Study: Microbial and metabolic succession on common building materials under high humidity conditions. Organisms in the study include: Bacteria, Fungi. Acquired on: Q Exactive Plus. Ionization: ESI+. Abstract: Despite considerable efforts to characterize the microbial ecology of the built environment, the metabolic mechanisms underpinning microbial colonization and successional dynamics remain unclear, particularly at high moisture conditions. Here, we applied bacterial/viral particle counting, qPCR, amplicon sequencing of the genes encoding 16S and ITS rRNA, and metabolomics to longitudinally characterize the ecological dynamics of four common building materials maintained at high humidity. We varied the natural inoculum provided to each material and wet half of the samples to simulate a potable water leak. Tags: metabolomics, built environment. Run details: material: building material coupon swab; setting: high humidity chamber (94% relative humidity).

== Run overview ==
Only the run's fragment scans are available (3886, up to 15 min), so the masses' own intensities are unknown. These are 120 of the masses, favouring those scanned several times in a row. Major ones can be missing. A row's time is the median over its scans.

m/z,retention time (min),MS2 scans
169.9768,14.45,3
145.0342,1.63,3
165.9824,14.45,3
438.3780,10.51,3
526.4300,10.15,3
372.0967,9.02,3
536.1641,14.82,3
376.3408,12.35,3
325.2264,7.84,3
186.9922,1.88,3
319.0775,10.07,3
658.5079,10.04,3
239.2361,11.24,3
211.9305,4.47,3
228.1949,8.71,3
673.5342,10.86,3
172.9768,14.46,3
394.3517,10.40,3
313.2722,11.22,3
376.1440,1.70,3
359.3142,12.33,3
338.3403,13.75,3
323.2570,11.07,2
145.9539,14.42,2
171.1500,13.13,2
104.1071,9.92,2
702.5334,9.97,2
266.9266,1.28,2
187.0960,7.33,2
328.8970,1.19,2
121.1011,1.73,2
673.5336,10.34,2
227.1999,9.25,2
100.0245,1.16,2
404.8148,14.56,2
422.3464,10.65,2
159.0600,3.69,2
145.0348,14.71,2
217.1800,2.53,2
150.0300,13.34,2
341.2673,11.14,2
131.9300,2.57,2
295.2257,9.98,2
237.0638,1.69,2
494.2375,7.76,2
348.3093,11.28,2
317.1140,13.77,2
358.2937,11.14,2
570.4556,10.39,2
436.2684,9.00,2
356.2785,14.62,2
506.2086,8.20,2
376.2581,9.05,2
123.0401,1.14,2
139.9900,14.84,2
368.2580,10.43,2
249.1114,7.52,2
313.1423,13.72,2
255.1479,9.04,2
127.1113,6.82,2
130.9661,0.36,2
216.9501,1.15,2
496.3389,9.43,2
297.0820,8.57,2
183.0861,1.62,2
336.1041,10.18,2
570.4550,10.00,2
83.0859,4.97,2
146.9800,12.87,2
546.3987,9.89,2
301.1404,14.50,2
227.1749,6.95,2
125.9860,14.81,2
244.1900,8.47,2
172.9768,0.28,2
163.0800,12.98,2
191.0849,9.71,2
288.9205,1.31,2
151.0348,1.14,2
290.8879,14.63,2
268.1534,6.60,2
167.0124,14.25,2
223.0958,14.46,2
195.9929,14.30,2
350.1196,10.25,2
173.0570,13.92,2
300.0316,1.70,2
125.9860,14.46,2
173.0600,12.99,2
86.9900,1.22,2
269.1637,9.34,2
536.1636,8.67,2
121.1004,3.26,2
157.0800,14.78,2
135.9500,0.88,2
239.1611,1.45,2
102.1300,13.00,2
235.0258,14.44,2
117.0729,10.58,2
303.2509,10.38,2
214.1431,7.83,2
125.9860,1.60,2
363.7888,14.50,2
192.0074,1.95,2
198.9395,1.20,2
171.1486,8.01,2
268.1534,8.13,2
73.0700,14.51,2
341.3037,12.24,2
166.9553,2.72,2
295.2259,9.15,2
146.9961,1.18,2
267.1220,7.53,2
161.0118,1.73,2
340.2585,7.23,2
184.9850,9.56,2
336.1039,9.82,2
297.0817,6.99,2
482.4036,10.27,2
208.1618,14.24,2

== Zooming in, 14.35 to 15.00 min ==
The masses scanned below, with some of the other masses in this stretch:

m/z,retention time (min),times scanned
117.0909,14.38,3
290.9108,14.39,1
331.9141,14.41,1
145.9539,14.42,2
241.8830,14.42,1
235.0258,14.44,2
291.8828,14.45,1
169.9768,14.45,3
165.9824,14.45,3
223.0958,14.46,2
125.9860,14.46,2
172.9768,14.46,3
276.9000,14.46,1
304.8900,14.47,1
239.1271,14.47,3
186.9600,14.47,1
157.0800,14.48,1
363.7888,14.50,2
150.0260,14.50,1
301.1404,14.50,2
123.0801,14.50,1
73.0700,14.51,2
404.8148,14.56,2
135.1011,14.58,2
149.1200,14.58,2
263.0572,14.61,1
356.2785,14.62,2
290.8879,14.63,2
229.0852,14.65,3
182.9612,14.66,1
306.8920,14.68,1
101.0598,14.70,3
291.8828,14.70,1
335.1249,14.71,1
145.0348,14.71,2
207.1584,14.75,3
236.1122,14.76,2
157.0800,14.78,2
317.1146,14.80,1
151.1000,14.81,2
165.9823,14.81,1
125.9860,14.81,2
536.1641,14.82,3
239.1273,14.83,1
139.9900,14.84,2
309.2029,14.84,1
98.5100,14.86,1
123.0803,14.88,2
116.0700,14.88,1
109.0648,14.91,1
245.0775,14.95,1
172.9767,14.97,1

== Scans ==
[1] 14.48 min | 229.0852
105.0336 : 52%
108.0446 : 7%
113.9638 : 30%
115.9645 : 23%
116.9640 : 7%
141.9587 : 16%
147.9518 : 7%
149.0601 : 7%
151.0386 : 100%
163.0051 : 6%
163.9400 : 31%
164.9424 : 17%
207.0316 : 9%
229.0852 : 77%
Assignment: Ion C14H13O3+, likely [M+H]+ of C14H12O3; structure open. (p = 0.97). Class: Benzene and substituted derivatives.
Assigned peaks:
  105.0336: C7H5O+
  149.0601: C9H9O2+ loss of C5H4O
  151.0386: C8H7O3+ loss of C6H6
  229.0852: C14H13O3+ (precursor)
Structure candidates for C14H12O3 [M+H]+, most likely first:
  oxybenzone, COc1ccc(C(=O)c2ccccc2)c(O)c1, p=0.41
  (2,5-dihydroxy-4-methylphenyl)-phenylmethanone, Cc1cc(O)c(C(=O)c2ccccc2)cc1O, p=0.03
  something else, p=0.56

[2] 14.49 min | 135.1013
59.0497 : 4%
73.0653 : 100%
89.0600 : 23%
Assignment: Composition C6H15O3+; not identified further. (p = 1.00). Class: Organooxygen compounds.
Assigned peaks:
  59.0497: C3H7O+ loss of C3H8O2
  73.0653: C4H9O+ loss of C2H6O2
  89.0600: C4H9O2+ loss of C2H6O

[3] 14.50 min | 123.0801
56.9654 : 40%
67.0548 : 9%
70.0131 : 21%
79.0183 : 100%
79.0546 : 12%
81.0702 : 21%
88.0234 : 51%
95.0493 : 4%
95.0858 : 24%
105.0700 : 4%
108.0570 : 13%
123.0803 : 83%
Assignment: Ion C8H11O+, likely [M+H]+ of C8H10O; structure open. (p = 0.97).
Assigned peaks:
  67.0548: C5H7+ loss of C3H4O
  79.0183: C5H3O+ loss of C3H8
  79.0546: C6H7+ loss of C2H4O
  81.0702: C6H9+ loss of C2H2O
  95.0493: C6H7O+ loss of C2H4
  95.0858: C7H11+ loss of CO
  105.0700: C8H9+ loss of H2O
  108.0570: C7H8O+•
  123.0803: C8H11O+ (precursor)

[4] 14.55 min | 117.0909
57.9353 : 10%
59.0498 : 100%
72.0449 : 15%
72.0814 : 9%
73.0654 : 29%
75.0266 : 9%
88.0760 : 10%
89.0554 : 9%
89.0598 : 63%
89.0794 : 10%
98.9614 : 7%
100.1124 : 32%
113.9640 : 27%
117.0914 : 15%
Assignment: Composition C6H13O2+; not identified further. (p = 0.94).
Assigned peaks:
  59.0498: C3H7O+ loss of C3H6O
  73.0654: C4H9O+ loss of C2H4O
  89.0598: C4H9O2+ loss of C2H4
  117.0914: C6H13O2+ (precursor)

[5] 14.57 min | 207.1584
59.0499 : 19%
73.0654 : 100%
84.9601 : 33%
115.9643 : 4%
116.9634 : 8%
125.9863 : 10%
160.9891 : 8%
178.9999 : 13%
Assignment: Ion C10H23O4+, likely [M+H]+ of C10H22O4; structure open. (p = 0.98). Class: Organooxygen compounds.
Assigned peaks:
  59.0499: C3H7O+
  73.0654: C4H9O+
Structure candidates for C10H22O4 [M+H]+, most likely first:
  COCC(C)OCC(C)OCC(C)O, p=0.19
  2-[2-(2-methoxypropoxy)propoxy]propan-1-ol, COC(C)COC(C)COC(C)CO, p=0.04
  1-[2-(2-methoxypropoxy)propoxy]propan-2-ol, COC(C)COC(C)COCC(C)O, p=0.03
  something else, p=0.74

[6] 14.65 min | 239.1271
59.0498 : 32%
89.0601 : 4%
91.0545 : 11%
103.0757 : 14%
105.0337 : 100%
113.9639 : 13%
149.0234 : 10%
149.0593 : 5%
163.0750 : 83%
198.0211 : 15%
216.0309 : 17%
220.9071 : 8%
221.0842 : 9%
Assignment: Ion C13H19O4+, likely [M+H]+ of C13H18O4; structure open. (p = 0.96).
Assigned peaks:
  59.0498: C3H7O+
  89.0601: C4H9O2+
  91.0545: C7H7+
  103.0757: C5H11O2+
  105.0337: C7H5O+
  149.0593: C9H9O2+ loss of C4H10O2
  163.0750: C10H11O2+ loss of C3H8O2
Structure candidates for C13H18O4 [M+H]+, most likely first:
  2-[2-(2-methoxyethoxy)ethoxy]-1-phenylethanone, COCCOCCOCC(=O)c1ccccc1, p=0.14
  1-(2-hydroxypropoxy)propan-2-yl benzoate, CC(O)COCC(C)OC(=O)c1ccccc1, p=0.09
  something else, p=0.77

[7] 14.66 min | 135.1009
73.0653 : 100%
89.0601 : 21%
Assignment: Composition C6H15O3+; not identified further. (p = 1.00). Class: Organooxygen compounds.
Assigned peaks:
  73.0653: C4H9O+ loss of C2H6O2
  89.0601: C4H9O2+ loss of C2H6O

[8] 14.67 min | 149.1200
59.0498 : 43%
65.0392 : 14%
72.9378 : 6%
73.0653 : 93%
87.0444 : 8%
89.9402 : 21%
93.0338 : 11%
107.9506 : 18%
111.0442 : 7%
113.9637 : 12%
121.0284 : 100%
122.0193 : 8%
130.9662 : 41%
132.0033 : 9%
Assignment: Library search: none. No formula scored well.

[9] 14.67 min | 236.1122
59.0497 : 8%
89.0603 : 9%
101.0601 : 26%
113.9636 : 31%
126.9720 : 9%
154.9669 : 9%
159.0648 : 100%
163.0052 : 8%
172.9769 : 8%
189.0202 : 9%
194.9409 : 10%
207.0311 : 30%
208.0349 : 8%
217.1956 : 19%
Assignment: Likely triacetin, CC(=O)OCC(COC(C)=O)OC(C)=O or a close isomer (C9H14O6, [M+NH4]+). (p = 0.73).
Assigned peaks:
  59.0497: C3H7O+
  89.0603: C4H9O2+
  101.0601: C5H9O2+
  159.0648: C7H11O4+ loss of C2H7NO2
Structure candidates for C9H14O6 [M+NH4]+, most likely first:
  triacetin, CC(=O)OCC(COC(C)=O)OC(C)=O, p=0.36
  1,1-diacetyloxypropan-2-yl acetate, CC(=O)OC(C)C(OC(C)=O)OC(C)=O, p=0.08
  something else, p=0.56

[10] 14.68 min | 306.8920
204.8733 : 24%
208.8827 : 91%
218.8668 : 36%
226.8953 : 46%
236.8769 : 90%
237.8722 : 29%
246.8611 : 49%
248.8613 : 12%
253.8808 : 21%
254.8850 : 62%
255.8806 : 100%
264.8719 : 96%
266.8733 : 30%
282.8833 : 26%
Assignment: Reads as inorganic or metal-containing ion. (p = 0.80)

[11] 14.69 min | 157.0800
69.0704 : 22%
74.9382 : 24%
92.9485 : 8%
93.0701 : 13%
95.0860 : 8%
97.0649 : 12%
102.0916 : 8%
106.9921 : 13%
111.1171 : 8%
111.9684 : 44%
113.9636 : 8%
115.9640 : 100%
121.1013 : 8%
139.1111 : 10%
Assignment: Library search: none. No formula scored well. Low-mass fragments fit 121.1013 C9H13+, 95.0860 C7H11+, 93.0701 C7H9+, 69.0704 C5H9+.

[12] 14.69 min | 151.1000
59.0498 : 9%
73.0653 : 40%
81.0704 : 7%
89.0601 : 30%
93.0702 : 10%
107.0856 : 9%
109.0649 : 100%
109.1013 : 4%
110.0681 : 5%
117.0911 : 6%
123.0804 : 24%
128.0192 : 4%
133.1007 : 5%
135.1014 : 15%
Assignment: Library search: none. No formula scored well. Low-mass fragments fit 123.0804 C8H11O+, 109.0649 C7H9O+, 107.0856 C8H11+, 93.0702 C7H9+, 81.0704 C6H9+.

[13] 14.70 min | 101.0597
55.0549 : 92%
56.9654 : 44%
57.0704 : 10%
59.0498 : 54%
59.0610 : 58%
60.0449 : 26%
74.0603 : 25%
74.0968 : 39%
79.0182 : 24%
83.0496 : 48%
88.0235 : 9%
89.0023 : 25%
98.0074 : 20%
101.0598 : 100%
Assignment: Composition C5H9O2+; not identified further. Possibly formed in the source.

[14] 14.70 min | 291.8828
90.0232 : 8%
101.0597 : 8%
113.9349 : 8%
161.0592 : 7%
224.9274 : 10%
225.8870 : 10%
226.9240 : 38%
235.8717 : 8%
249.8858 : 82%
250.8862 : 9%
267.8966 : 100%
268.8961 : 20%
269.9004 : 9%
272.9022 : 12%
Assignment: Reads as inorganic or metal-containing ion. (p = 0.80)

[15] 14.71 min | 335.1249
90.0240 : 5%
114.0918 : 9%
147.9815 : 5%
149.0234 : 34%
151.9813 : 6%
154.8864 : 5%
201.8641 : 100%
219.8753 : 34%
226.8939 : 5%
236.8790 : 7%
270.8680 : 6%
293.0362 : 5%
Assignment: Composition C19H20NaO4+; not identified further. Another ion of the same compound would help confirm this. Some main peaks are unassigned, so the spectrum may be mixed.

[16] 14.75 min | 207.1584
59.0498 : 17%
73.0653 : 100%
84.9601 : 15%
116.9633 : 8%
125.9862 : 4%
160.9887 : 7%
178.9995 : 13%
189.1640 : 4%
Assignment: Ion C10H23O4+, likely [M+H]+ of C10H22O4; structure open. (p = 0.94). Class: Organooxygen compounds.
Assigned peaks:
  59.0498: C3H7O+
  73.0653: C4H9O+
Structure candidates for C10H22O4 [M+H]+, most likely first:
  COCC(C)OCC(C)OCC(C)O, p=0.42
  2-[2-(2-methoxypropoxy)propoxy]propan-1-ol, COC(C)COC(C)COC(C)CO, p=0.08
  1-[2-(2-methoxypropoxy)propoxy]propan-2-ol, COC(C)COC(C)COCC(C)O, p=0.04
  1-[2-(1-methoxypropan-2-yloxy)propoxy]propan-2-ol, COCC(C)OC(C)COCC(C)O, p=0.03
  1-[1-(2-methoxypropoxy)propan-2-yloxy]propan-2-ol, COC(C)COCC(C)OCC(C)O, p=0.03
  something else, p=0.40

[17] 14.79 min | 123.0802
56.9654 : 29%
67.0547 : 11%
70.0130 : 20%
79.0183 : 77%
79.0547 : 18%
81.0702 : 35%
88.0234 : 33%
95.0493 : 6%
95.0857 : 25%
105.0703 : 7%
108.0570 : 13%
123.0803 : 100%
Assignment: Ion C8H11O+, likely [M+H]+ of C8H10O; structure open. (p = 0.96).
Assigned peaks:
  67.0547: C5H7+ loss of C3H4O
  79.0183: C5H3O+ loss of C3H8
  79.0547: C6H7+ loss of C2H4O
  81.0702: C6H9+ loss of C2H2O
  95.0493: C6H7O+ loss of C2H4
  95.0857: C7H11+ loss of CO
  105.0703: C8H9+ loss of H2O
  108.0570: C7H8O+•
  123.0803: C8H11O+ (precursor)

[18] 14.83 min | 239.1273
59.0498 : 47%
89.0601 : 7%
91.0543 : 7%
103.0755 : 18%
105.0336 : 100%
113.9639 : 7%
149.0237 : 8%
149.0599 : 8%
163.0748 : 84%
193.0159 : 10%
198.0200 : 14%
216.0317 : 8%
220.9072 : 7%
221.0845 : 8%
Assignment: Ion C13H19O4+, likely [M+H]+ of C13H18O4; structure open. (p = 0.96).
Assigned peaks:
  59.0498: C3H7O+
  89.0601: C4H9O2+
  91.0543: C7H7+
  103.0755: C5H11O2+
  105.0336: C7H5O+
  149.0599: C9H9O2+ loss of C4H10O2
  163.0748: C10H11O2+ loss of C3H8O2
Structure candidates for C13H18O4 [M+H]+, most likely first:
  2-[2-(2-methoxyethoxy)ethoxy]-1-phenylethanone, COCCOCCOCC(=O)c1ccccc1, p=0.14
  1-(2-hydroxypropoxy)propan-2-yl benzoate, CC(O)COCC(C)OC(=O)c1ccccc1, p=0.09
  something else, p=0.77

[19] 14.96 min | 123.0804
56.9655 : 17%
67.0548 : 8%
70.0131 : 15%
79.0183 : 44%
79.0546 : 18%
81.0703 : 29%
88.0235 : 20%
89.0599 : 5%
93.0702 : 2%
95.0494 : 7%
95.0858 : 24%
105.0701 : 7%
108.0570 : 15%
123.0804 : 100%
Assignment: Ion C8H11O+, likely [M+H]+ of C8H10O; structure open. (p = 0.84).
Assigned peaks:
  67.0548: C5H7+ loss of C3H4O
  79.0183: C5H3O+ loss of C3H8
  79.0546: C6H7+ loss of C2H4O
  81.0703: C6H9+ loss of C2H2O
  93.0702: C7H9+ loss of CH2O
  95.0494: C6H7O+ loss of C2H4
  95.0858: C7H11+ loss of CO
  105.0701: C8H9+ loss of H2O
  108.0570: C7H8O+•
  123.0804: C8H11O+ (precursor)

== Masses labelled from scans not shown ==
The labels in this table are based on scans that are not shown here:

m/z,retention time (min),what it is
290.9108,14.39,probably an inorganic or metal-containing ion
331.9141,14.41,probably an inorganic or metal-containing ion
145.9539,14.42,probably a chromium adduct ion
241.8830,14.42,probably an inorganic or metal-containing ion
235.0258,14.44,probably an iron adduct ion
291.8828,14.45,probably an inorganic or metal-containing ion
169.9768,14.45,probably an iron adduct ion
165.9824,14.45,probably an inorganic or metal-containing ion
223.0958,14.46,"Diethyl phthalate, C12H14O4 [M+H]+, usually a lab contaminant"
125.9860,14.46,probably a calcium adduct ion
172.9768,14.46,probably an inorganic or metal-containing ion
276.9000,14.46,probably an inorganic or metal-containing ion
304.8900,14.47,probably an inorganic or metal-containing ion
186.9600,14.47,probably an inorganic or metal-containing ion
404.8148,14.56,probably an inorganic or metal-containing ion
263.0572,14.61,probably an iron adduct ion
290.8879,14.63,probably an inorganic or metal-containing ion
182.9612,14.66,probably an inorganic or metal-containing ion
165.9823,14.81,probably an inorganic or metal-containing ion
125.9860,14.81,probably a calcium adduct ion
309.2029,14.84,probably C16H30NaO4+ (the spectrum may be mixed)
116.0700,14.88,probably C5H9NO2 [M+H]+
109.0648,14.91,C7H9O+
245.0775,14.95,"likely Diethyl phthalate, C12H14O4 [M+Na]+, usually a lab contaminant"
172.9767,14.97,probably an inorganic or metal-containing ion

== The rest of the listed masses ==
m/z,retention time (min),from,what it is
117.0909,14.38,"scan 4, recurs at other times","C6H13O2+ (perhaps background, or a peak's tail)"
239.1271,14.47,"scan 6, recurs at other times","probably C13H18O4 [M+H]+ (perhaps background, or a peak's tail)"
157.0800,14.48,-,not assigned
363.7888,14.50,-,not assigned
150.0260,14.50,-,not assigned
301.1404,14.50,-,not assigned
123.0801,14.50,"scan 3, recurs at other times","probably C8H10O [M+H]+ (perhaps background, or a peak's tail)"
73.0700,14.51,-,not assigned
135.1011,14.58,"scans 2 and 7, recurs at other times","C6H15O3+ (perhaps background, or a peak's tail)"
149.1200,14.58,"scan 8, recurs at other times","not assigned (perhaps background, or a peak's tail)"
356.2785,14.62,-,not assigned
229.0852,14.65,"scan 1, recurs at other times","probably C14H12O3 [M+H]+ (perhaps background, or a peak's tail)"
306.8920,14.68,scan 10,probably an inorganic or metal-containing ion
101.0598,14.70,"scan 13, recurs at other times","probably C5H9O2+ (perhaps background, or a peak's tail)"
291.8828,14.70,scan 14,probably an inorganic or metal-containing ion
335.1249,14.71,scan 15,probably C19H20NaO4+ (the spectrum may be mixed)
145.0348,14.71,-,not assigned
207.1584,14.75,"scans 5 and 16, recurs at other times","probably C10H22O4 [M+H]+ (perhaps background, or a peak's tail)"
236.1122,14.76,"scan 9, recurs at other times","likely triacetin or an isomer, C9H14O6 [M+NH4]+ (perhaps background, or a peak's tail)"
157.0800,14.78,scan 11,not assigned
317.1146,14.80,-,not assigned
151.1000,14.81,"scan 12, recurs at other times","not assigned (perhaps background, or a peak's tail)"
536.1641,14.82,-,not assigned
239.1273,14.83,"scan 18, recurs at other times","probably C13H18O4 [M+H]+ (perhaps background, or a peak's tail)"
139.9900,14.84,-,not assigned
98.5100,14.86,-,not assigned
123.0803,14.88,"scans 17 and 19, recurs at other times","probably C8H10O [M+H]+ (perhaps background, or a peak's tail)"